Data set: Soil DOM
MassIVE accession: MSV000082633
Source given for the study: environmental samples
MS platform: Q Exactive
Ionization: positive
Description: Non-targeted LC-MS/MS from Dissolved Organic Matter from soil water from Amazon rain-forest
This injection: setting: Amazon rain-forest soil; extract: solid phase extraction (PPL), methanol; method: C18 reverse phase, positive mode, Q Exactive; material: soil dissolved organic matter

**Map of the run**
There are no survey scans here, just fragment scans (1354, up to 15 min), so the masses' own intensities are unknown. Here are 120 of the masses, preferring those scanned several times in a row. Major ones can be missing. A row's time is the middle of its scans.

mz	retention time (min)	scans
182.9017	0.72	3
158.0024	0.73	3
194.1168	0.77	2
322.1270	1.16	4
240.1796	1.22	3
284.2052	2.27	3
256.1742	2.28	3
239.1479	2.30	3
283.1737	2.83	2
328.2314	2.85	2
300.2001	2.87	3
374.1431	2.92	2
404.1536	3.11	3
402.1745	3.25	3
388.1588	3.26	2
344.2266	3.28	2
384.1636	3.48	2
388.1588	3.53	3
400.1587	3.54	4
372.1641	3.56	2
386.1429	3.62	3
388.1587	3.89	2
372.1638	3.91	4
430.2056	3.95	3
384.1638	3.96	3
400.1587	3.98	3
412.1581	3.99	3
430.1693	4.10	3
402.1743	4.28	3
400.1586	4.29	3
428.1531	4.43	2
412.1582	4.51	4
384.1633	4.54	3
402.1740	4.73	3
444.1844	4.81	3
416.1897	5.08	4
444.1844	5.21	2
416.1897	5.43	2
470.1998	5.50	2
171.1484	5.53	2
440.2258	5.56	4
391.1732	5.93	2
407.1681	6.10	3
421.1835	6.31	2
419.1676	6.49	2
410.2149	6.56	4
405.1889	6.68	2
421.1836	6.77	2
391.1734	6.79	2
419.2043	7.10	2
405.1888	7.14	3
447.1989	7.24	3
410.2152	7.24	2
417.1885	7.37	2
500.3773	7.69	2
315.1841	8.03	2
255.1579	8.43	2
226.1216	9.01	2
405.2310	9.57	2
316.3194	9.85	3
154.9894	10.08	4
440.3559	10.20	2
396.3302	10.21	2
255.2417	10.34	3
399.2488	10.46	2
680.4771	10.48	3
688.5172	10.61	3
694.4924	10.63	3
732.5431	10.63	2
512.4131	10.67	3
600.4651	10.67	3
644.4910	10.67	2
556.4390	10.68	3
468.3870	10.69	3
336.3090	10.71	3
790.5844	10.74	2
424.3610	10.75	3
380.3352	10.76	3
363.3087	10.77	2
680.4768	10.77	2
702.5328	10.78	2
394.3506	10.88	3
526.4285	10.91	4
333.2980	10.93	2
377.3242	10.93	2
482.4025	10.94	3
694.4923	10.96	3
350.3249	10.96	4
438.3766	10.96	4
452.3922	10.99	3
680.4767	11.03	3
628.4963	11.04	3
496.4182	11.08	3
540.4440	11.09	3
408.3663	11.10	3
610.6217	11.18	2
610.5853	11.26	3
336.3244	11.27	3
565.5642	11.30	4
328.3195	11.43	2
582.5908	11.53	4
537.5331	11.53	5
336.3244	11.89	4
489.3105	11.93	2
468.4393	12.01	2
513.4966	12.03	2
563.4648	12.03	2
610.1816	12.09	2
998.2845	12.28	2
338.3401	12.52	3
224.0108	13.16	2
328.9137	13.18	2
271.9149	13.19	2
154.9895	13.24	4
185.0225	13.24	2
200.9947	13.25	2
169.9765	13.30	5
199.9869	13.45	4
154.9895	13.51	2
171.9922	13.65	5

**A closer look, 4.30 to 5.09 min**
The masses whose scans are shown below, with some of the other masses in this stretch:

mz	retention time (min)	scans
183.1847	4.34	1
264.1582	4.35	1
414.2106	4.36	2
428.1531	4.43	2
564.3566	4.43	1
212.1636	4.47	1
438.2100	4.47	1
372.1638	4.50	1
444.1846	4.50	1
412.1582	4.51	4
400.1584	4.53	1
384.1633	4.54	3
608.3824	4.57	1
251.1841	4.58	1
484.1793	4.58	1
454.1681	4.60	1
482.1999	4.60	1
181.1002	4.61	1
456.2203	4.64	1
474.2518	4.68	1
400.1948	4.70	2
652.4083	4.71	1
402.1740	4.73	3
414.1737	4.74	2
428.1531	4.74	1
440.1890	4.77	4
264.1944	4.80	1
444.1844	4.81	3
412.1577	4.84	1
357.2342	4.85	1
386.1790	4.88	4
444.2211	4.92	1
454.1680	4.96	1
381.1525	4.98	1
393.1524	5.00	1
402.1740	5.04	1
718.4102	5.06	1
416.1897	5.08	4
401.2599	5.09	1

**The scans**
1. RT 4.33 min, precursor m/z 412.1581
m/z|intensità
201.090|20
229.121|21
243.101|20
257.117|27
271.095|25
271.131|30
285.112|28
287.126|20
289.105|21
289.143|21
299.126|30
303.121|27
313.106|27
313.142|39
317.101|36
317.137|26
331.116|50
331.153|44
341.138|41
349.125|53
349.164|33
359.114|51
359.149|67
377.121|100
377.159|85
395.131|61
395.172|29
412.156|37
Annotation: Ion C19H26NO9+, likely [M+NH4]+ of C19H22O9; structure open.
Peak formulas, by exact mass:
- 201.090 = C13H13O2+
- 229.121 = C15H17O2+
- 243.101 = C15H15O3+
- 257.117 = C16H17O3+
- 271.095 = C16H15O4+
- 271.131 = C17H19O3+
- 285.112 = C17H17O4+
- 287.126 = C17H19O4+
- 289.105 = C16H17O5+
- 289.143 = C17H21O4+
- 299.126 = C18H19O4+
- 303.121 = C17H19O5+
- 313.106 = C18H17O5+
- 317.101 = C17H17O6+
- 317.137 = C18H21O5+ loss of CH5NO4
- 331.116 = C18H19O6+
- 377.121 = C19H21O8+ loss of H2O + NH3
- 395.131 = C19H23O9+ loss of NH3
- 412.156 = C19H26NO9+ precursor

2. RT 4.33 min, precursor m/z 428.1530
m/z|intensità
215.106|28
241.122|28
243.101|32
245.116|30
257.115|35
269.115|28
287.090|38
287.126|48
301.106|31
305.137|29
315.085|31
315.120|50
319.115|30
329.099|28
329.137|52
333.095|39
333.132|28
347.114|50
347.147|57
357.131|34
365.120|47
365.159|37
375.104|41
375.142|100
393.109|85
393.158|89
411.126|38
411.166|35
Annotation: Ion C19H26NO10+, likely [M+NH4]+ of C19H22O10; structure open.
Peak formulas, by exact mass:
- 215.106 = C14H15O2+
- 241.122 = C16H17O2+
- 243.101 = C15H15O3+
- 245.116 = C15H17O3+
- 257.115 = C16H17O3+
- 269.115 = C17H17O3+
- 287.090 = C16H15O5+
- 287.126 = C17H19O4+
- 301.106 = C17H17O5+
- 305.137 = C17H21O5+
- 315.085 = C17H15O6+
- 315.120 = C18H19O5+
- 319.115 = C17H19O6+
- 333.095 = C17H17O7+
- 333.132 = C18H21O6+ loss of CH5NO4
- 411.126 = C19H23O10+ loss of NH3

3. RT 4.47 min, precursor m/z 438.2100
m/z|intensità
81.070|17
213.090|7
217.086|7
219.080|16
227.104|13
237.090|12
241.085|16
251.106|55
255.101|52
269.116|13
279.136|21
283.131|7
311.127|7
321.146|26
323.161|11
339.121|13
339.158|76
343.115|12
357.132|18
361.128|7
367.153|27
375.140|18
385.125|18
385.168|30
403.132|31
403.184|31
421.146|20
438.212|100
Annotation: Tentative composition C22H32NO8+.

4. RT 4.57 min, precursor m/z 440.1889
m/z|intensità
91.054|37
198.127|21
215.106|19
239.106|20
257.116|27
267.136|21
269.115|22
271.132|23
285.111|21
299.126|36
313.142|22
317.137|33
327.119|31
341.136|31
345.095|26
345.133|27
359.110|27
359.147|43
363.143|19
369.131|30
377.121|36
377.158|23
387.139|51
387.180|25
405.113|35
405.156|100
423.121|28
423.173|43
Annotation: Ion formula C21H30NO9+; adduct and structure open.
Peak formulas, by exact mass:
- 91.054 = C7H7+
- 198.127 = C14H16N+
- 215.106 = C14H15O2+
- 239.106 = C16H15O2+
- 257.116 = C16H17O3+
- 267.136 = C18H19O2+
- 271.132 = C17H19O3+
- 299.126 = C18H19O4+
- 313.142 = C19H21O4+
- 317.137 = C18H21O5+
- 341.136 = C20H21O5+
- 345.095 = C18H17O7+
- 345.133 = C19H21O6+
- 359.110 = C19H19O7+
- 359.147 = C20H23O6+
- 363.143 = C19H23O7+ loss of C2H7NO2
- 369.131 = C21H21O6+
- 377.121 = C19H21O8+
- 377.158 = C20H25O7+ loss of CH5NO2

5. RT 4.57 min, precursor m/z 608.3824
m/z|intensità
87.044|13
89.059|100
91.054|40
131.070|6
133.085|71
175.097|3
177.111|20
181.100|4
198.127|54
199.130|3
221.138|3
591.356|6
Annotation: Ion formula C26H58NO14+; adduct and structure open.
Peak formulas, by exact mass:
- 87.044 = C4H7O2+
- 89.059 = C4H9O2+
- 91.054 = C7H7+
- 131.070 = C6H11O3+
- 133.085 = C6H13O3+
- 177.111 = C8H17O4+
- 181.100 = C14H13+
- 198.127 = C14H16N+
- 591.356 = C26H55O14+ loss of NH3

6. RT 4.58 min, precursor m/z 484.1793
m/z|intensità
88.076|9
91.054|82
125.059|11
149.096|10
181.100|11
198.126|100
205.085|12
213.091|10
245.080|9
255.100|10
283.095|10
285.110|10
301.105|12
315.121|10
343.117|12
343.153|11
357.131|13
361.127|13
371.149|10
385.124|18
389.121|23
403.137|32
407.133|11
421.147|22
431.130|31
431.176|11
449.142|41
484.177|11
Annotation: Ion formula C22H30NO11+; adduct and structure open.
Peak formulas, by exact mass:
- 91.054 = C7H7+
- 125.059 = C7H9O2+
- 149.096 = C10H13O+
- 181.100 = C14H13+
- 198.126 = C14H16N+
- 205.085 = C12H13O3+
- 213.091 = C14H13O2+
- 245.080 = C14H13O4+
- 255.100 = C16H15O3+
- 285.110 = C17H17O4+
- 315.121 = C18H19O5+
- 343.117 = C19H19O6+
- 343.153 = C20H23O5+
- 357.131 = C20H21O6+
- 361.127 = C19H21O7+
- 389.121 = C20H21O8+
- 403.137 = C21H23O8+
- 407.133 = C20H23O9+ loss of C2H7NO2
- 421.147 = C21H25O9+ loss of CH5NO2
- 431.130 = C22H23O9+ loss of 2 H2O + NH3
- 431.176 = C19H29NO10+•
- 449.142 = C22H25O10+ loss of H2O + NH3
- 484.177 = C22H30NO11+ precursor

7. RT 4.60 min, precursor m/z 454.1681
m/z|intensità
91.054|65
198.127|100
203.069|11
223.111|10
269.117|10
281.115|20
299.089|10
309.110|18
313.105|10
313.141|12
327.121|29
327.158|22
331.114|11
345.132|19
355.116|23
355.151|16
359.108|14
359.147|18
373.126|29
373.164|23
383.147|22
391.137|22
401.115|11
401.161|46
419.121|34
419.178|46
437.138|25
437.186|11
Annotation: Tentative composition C21H28NO10+. This scan alone may not settle the call.
Peak formulas, by exact mass:
- 91.054 = C7H7+
- 198.127 = C14H16N+
- 203.069 = C12H11O3+
- 223.111 = C16H15O+
- 269.117 = C17H17O3+
- 281.115 = C18H17O3+
- 309.110 = C19H17O4+
- 313.141 = C19H21O4+
- 327.121 = C19H19O5+
- 327.158 = C20H23O4+
- 345.132 = C19H21O6+
- 355.116 = C20H19O6+
- 359.147 = C20H23O6+ loss of CH5NO4
- 373.126 = C20H21O7+
- 391.137 = C20H23O8+ loss of CH5NO2

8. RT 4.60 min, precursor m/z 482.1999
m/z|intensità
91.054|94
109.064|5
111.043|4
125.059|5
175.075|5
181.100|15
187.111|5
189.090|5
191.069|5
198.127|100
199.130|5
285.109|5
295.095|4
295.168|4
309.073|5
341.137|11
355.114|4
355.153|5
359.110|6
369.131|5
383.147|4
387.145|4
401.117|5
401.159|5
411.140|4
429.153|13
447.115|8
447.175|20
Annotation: Tentative composition C23H32NO10+.
Peak formulas, by exact mass:
- 91.054 = C7H7+
- 109.064 = C7H9O+
- 111.043 = C6H7O2+
- 125.059 = C7H9O2+
- 175.075 = C11H11O2+
- 181.100 = C14H13+
- 187.111 = C13H15O+
- 189.090 = C12H13O2+
- 191.069 = C11H11O3+
- 198.127 = C14H16N+
- 295.168 = C20H23O2+
- 341.137 = C20H21O5+
- 355.153 = C21H23O5+
- 369.131 = C21H21O6+
- 383.147 = C22H23O6+
- 401.159 = C22H25O7+
- 429.153 = C23H25O8+ loss of 2 H2O + NH3

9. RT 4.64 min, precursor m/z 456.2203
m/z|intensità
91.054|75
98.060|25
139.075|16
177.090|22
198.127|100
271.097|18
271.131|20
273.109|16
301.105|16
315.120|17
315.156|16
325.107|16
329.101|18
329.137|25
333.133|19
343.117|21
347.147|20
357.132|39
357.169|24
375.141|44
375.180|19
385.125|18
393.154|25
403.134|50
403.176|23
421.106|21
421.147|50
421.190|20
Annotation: Tentative composition C22H34NO9+.
Peak formulas, by exact mass:
- 91.054 = C7H7+
- 139.075 = C8H11O2+
- 177.090 = C11H13O2+
- 198.127 = C14H16N+
- 325.107 = C19H17O5+
- 329.137 = C19H21O5+
- 343.117 = C19H19O6+
- 347.147 = C19H23O6+
- 357.132 = C20H21O6+
- 357.169 = C21H25O5+
- 375.141 = C20H23O7+
- 375.180 = C21H27O6+
- 393.154 = C20H25O8+

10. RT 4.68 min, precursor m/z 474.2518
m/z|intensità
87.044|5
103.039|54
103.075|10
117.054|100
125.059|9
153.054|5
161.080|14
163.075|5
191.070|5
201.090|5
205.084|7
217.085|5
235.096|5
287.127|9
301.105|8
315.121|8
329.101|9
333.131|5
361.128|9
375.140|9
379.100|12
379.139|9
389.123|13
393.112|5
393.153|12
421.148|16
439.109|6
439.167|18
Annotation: Ion C19H40NO12+, likely [M+NH4]+ of C19H36O12; structure open. Likely class: Carboxylic acids and derivatives. This scan alone may not settle the call.
Ranked candidates for C19H36O12 [M+NH4]+:
- COC(=O)COCCOCCOCCOCCOCCOCCOCCOCC(=O)O: 47%
- not listed: 53%
Peak formulas, by exact mass:
- 87.044 = C4H7O2+
- 103.039 = C4H7O3+
- 103.075 = C5H11O2+
- 117.054 = C5H9O3+
- 125.059 = C7H9O2+
- 153.054 = C8H9O3+
- 161.080 = C7H13O4+
- 163.075 = C10H11O2+
- 191.070 = C11H11O3+
- 201.090 = C13H13O2+
- 217.085 = C13H13O3+
- 235.096 = C13H15O4+

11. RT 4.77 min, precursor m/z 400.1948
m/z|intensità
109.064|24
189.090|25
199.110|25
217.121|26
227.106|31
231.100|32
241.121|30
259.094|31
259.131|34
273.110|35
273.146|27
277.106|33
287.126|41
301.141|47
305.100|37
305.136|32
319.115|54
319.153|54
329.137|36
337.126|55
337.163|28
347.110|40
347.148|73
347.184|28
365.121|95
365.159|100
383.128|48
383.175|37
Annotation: Ion C19H30NO8+, likely [M+NH4]+ of C19H26O8; structure open.
Peak formulas, by exact mass:
- 109.064 = C7H9O+
- 189.090 = C12H13O2+
- 199.110 = C14H15O+
- 217.121 = C14H17O2+
- 241.121 = C16H17O2+
- 259.131 = C16H19O3+
- 273.110 = C16H17O4+
- 287.126 = C17H19O4+
- 301.141 = C18H21O4+
- 305.100 = C16H17O6+
- 319.115 = C17H19O6+
- 319.153 = C18H23O5+
- 329.137 = C19H21O5+
- 337.126 = C17H21O7+
- 337.163 = C18H25O6+ loss of CH5NO2
- 347.148 = C19H23O6+ loss of 2 H2O + NH3
- 365.159 = C19H25O7+ loss of H2O + NH3

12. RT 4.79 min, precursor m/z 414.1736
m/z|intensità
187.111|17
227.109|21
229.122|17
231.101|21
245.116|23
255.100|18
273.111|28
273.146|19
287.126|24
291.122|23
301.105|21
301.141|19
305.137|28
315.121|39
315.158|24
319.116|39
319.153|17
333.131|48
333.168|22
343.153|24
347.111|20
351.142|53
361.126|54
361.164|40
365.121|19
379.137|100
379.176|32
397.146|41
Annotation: Ion C19H28NO9+, likely [M+NH4]+ of C19H24O9; structure open.
Peak formulas, by exact mass:
- 187.111 = C13H15O+
- 229.122 = C15H17O2+
- 231.101 = C14H15O3+
- 245.116 = C15H17O3+
- 255.100 = C16H15O3+
- 273.111 = C16H17O4+
- 287.126 = C17H19O4+
- 291.122 = C16H19O5+
- 301.105 = C17H17O5+
- 305.137 = C17H21O5+
- 315.121 = C18H19O5+
- 319.116 = C17H19O6+
- 319.153 = C18H23O5+ loss of CH5NO4
- 333.131 = C18H21O6+
- 347.111 = C18H19O7+
- 351.142 = C18H23O7+ loss of CH5NO2
- 361.126 = C19H21O7+ loss of 2 H2O + NH3
- 365.121 = C18H21O8+
- 379.137 = C19H23O8+ loss of H2O + NH3

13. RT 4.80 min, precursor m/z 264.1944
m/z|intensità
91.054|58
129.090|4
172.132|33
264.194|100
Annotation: Ion C16H26NO2+, likely [M]+ of C16H26NO2; structure open.
Ranked candidates:
- COC(=O)CCCCC[N+](C)(C)Cc1ccccc1 as [M]+ (in silico): 21%
- methyl 6-[benzyl(ethyl)amino]hexanoate, CCN(CCCCCC(=O)OC)Cc1ccccc1 as [M+H]+: 9%
- not listed: 70%
Peak formulas, by exact mass:
- 91.054 = C7H7+
- 129.090 = C7H13O2+
- 172.132 = C9H18NO2+ loss of C7H8
- 264.194 = C16H26NO2+ precursor

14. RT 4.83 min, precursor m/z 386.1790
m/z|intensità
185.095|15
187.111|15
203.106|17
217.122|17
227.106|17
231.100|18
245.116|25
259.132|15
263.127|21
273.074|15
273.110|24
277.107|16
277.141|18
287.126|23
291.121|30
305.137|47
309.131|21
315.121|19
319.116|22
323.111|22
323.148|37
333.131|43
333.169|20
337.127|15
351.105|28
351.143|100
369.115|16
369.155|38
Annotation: Ion C18H28NO8+, likely [M+NH4]+ of C18H24O8; structure open.
Peak formulas, by exact mass:
- 185.095 = C13H13O+
- 187.111 = C13H15O+
- 203.106 = C13H15O2+
- 217.122 = C14H17O2+
- 227.106 = C15H15O2+
- 245.116 = C15H17O3+
- 259.132 = C16H19O3+
- 263.127 = C15H19O4+
- 273.074 = C15H13O5+
- 273.110 = C16H17O4+
- 287.126 = C17H19O4+
- 291.121 = C16H19O5+
- 305.137 = C17H21O5+
- 309.131 = C16H21O6+ loss of C2H7NO2
- 315.121 = C18H19O5+
- 319.116 = C17H19O6+
- 323.111 = C16H19O7+
- 323.148 = C17H23O6+ loss of CH5NO2
- 333.131 = C18H21O6+ loss of 2 H2O + NH3
- 337.127 = C17H21O7+
- 351.143 = C18H23O7+ loss of H2O + NH3

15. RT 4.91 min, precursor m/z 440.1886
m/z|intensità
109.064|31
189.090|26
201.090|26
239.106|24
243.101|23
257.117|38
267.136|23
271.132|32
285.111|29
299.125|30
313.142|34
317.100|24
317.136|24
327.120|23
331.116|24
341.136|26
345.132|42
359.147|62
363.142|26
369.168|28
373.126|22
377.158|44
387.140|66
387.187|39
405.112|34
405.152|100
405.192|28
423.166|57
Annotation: Ion formula C21H30NO9+; adduct and structure open.
Peak formulas, by exact mass:
- 109.064 = C7H9O+
- 189.090 = C12H13O2+
- 201.090 = C13H13O2+
- 239.106 = C16H15O2+
- 243.101 = C15H15O3+
- 257.117 = C16H17O3+
- 271.132 = C17H19O3+
- 313.142 = C19H21O4+
- 317.136 = C18H21O5+
- 327.120 = C19H19O5+
- 331.116 = C18H19O6+
- 341.136 = C20H21O5+
- 345.132 = C19H21O6+
- 359.147 = C20H23O6+
- 363.142 = C19H23O7+ loss of C2H7NO2
- 373.126 = C20H21O7+
- 377.158 = C20H25O7+ loss of CH5NO2
- 387.187 = C18H29NO8+•
- 405.152 = C21H25O8+ loss of H2O + NH3

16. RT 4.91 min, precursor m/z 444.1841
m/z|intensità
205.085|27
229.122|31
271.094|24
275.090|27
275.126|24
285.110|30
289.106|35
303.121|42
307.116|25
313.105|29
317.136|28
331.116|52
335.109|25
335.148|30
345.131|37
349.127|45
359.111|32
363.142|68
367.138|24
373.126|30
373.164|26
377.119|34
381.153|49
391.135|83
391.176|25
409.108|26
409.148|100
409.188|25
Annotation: Ion C20H30NO10+, likely [M+NH4]+ of C20H26O10; structure open.
Peak formulas, by exact mass:
- 205.085 = C12H13O3+
- 229.122 = C15H17O2+
- 275.126 = C16H19O4+
- 303.121 = C17H19O5+
- 307.116 = C16H19O6+
- 317.136 = C18H21O5+
- 331.116 = C18H19O6+
- 335.148 = C18H23O6+
- 345.131 = C19H21O6+
- 349.127 = C18H21O7+
- 359.111 = C19H19O7+
- 363.142 = C19H23O7+
- 367.138 = C18H23O8+ loss of C2H7NO2
- 373.126 = C20H21O7+
- 381.153 = C19H25O8+ loss of CH5NO2
- 409.148 = C20H25O9+ loss of H2O + NH3

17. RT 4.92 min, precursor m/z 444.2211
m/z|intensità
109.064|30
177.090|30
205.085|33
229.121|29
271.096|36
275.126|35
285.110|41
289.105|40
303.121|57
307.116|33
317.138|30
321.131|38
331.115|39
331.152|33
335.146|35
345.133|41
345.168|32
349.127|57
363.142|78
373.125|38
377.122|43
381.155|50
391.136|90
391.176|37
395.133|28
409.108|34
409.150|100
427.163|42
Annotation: Tentative composition C21H34NO9+. Another ion of the same compound would help confirm this. Some main peaks are unassigned, so the spectrum may be mixed.

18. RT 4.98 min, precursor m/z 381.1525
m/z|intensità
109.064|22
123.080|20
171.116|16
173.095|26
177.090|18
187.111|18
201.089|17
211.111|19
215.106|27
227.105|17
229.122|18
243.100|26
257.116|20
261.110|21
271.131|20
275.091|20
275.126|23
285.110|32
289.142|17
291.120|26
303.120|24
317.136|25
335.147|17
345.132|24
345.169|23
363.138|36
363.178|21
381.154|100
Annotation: Ion C19H25O8+, likely [M+H]+ of C19H24O8; structure open.
Peak formulas, by exact mass:
- 109.064 = C7H9O+
- 123.080 = C8H11O+
- 171.116 = C13H15+
- 173.095 = C12H13O+
- 177.090 = C11H13O2+
- 187.111 = C13H15O+
- 201.089 = C13H13O2+
- 211.111 = C15H15O+
- 215.106 = C14H15O2+
- 227.105 = C15H15O2+
- 229.122 = C15H17O2+
- 243.100 = C15H15O3+
- 257.116 = C16H17O3+
- 261.110 = C15H17O4+
- 271.131 = C17H19O3+
- 275.091 = C15H15O5+
- 275.126 = C16H19O4+
- 285.110 = C17H17O4+
- 289.142 = C17H21O4+ loss of C2H4O4
- 303.120 = C17H19O5+ loss of C2H6O3
- 317.136 = C18H21O5+ loss of CH2O2 + H2O
- 335.147 = C18H23O6+ loss of CH2O2
- 345.132 = C19H21O6+ loss of 2 H2O
- 381.154 = C19H25O8+ precursor

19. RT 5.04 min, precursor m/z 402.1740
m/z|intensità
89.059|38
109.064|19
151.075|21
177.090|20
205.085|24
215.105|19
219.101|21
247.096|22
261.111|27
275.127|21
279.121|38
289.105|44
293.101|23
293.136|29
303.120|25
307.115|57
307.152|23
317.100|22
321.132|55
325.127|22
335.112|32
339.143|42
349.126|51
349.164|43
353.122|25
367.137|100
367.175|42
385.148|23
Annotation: Ion C18H28NO9+, likely [M+NH4]+ of C18H24O9; structure open.
Peak formulas, by exact mass:
- 89.059 = C4H9O2+
- 109.064 = C7H9O+
- 151.075 = C9H11O2+
- 177.090 = C11H13O2+
- 205.085 = C12H13O3+
- 215.105 = C14H15O2+
- 219.101 = C13H15O3+
- 261.111 = C15H17O4+
- 275.127 = C16H19O4+
- 279.121 = C15H19O5+
- 289.105 = C16H17O5+
- 293.101 = C15H17O6+
- 303.120 = C17H19O5+
- 307.115 = C16H19O6+
- 307.152 = C17H23O5+ loss of CH5NO4
- 317.100 = C17H17O6+
- 321.132 = C17H21O6+
- 325.127 = C16H21O7+ loss of C2H7NO2
- 335.112 = C17H19O7+
- 339.143 = C17H23O7+ loss of CH5NO2
- 349.126 = C18H21O7+ loss of 2 H2O + NH3
- 353.122 = C17H21O8+
- 367.137 = C18H23O8+ loss of H2O + NH3
- 385.148 = C18H25O9+ loss of NH3

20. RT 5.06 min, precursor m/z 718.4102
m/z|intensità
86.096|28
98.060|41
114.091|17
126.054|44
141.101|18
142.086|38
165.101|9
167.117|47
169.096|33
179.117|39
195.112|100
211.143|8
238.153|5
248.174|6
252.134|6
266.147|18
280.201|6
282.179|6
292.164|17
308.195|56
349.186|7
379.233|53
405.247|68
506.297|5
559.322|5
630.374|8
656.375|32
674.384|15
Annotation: Tentative composition C35H56N7O9+.
Peak formulas, by exact mass:
- 86.096 = C5H12N+
- 98.060 = C5H8NO+
- 114.091 = C6H12NO+
- 126.054 = C6H8NO2+
- 141.101 = C7H13N2O+
- 142.086 = C7H12NO2+
- 165.101 = C9H13N2O+
- 167.117 = C9H15N2O+
- 169.096 = C8H13N2O2+
- 179.117 = C10H15N2O+
- 195.112 = C10H15N2O2+
- 211.143 = C11H19N2O2+
- 238.153 = C12H20N3O2+
- 252.134 = C12H18N3O3+
- 266.147 = C11H18N6O2+•
- 280.201 = C15H26N3O2+
- 282.179 = C14H24N3O3+
- 292.164 = C15H22N3O3+
- 308.195 = C16H26N3O3+
- 349.186 = C17H25N4O4+
- 379.233 = C19H31N4O4+
- 674.384 = C33H52N7O8+ loss of C2H4O

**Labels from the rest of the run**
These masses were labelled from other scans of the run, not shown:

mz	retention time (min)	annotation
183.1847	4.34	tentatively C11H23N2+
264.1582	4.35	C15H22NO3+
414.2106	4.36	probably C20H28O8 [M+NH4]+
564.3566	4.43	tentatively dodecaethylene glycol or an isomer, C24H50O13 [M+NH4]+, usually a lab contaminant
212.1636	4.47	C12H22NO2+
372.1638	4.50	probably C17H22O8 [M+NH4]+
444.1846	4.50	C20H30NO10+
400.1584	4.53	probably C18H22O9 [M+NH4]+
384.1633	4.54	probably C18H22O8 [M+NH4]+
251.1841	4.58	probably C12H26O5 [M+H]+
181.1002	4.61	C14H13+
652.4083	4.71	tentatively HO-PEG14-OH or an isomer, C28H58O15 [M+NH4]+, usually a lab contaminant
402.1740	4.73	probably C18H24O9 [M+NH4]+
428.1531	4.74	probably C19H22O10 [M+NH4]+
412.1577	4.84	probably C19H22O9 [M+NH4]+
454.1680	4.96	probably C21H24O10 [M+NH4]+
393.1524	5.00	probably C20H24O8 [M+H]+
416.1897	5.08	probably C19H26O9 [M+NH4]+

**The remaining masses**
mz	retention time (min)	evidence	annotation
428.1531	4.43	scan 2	probably C19H22O10 [M+NH4]+
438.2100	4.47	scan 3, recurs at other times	tentatively C22H32NO8+ (perhaps background, or a peak's tail)
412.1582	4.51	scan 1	probably C19H22O9 [M+NH4]+
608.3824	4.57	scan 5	C26H58NO14+
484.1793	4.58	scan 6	C22H30NO11+
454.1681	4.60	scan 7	tentatively C21H28NO10+
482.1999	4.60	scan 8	tentatively C23H32NO10+
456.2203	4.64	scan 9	tentatively C22H34NO9+
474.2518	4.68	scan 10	probably C19H36O12 [M+NH4]+
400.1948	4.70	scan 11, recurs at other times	probably C19H26O8 [M+NH4]+ (perhaps background, or a peak's tail)
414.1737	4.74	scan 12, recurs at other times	probably C19H24O9 [M+NH4]+ (perhaps background, or a peak's tail)
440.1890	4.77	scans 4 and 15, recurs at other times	C21H30NO9+ (perhaps background, or a peak's tail)
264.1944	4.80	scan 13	probably C16H26NO2 [M]+
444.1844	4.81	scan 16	probably C20H26O10 [M+NH4]+
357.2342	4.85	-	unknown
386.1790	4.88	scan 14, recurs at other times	probably C18H24O8 [M+NH4]+ (perhaps background, or a peak's tail)
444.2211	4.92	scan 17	tentatively C21H34NO9+ (the spectrum may be mixed)
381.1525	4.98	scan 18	probably C19H24O8 [M+H]+
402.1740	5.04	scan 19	probably C18H24O9 [M+NH4]+
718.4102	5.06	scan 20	tentatively C35H56N7O9+
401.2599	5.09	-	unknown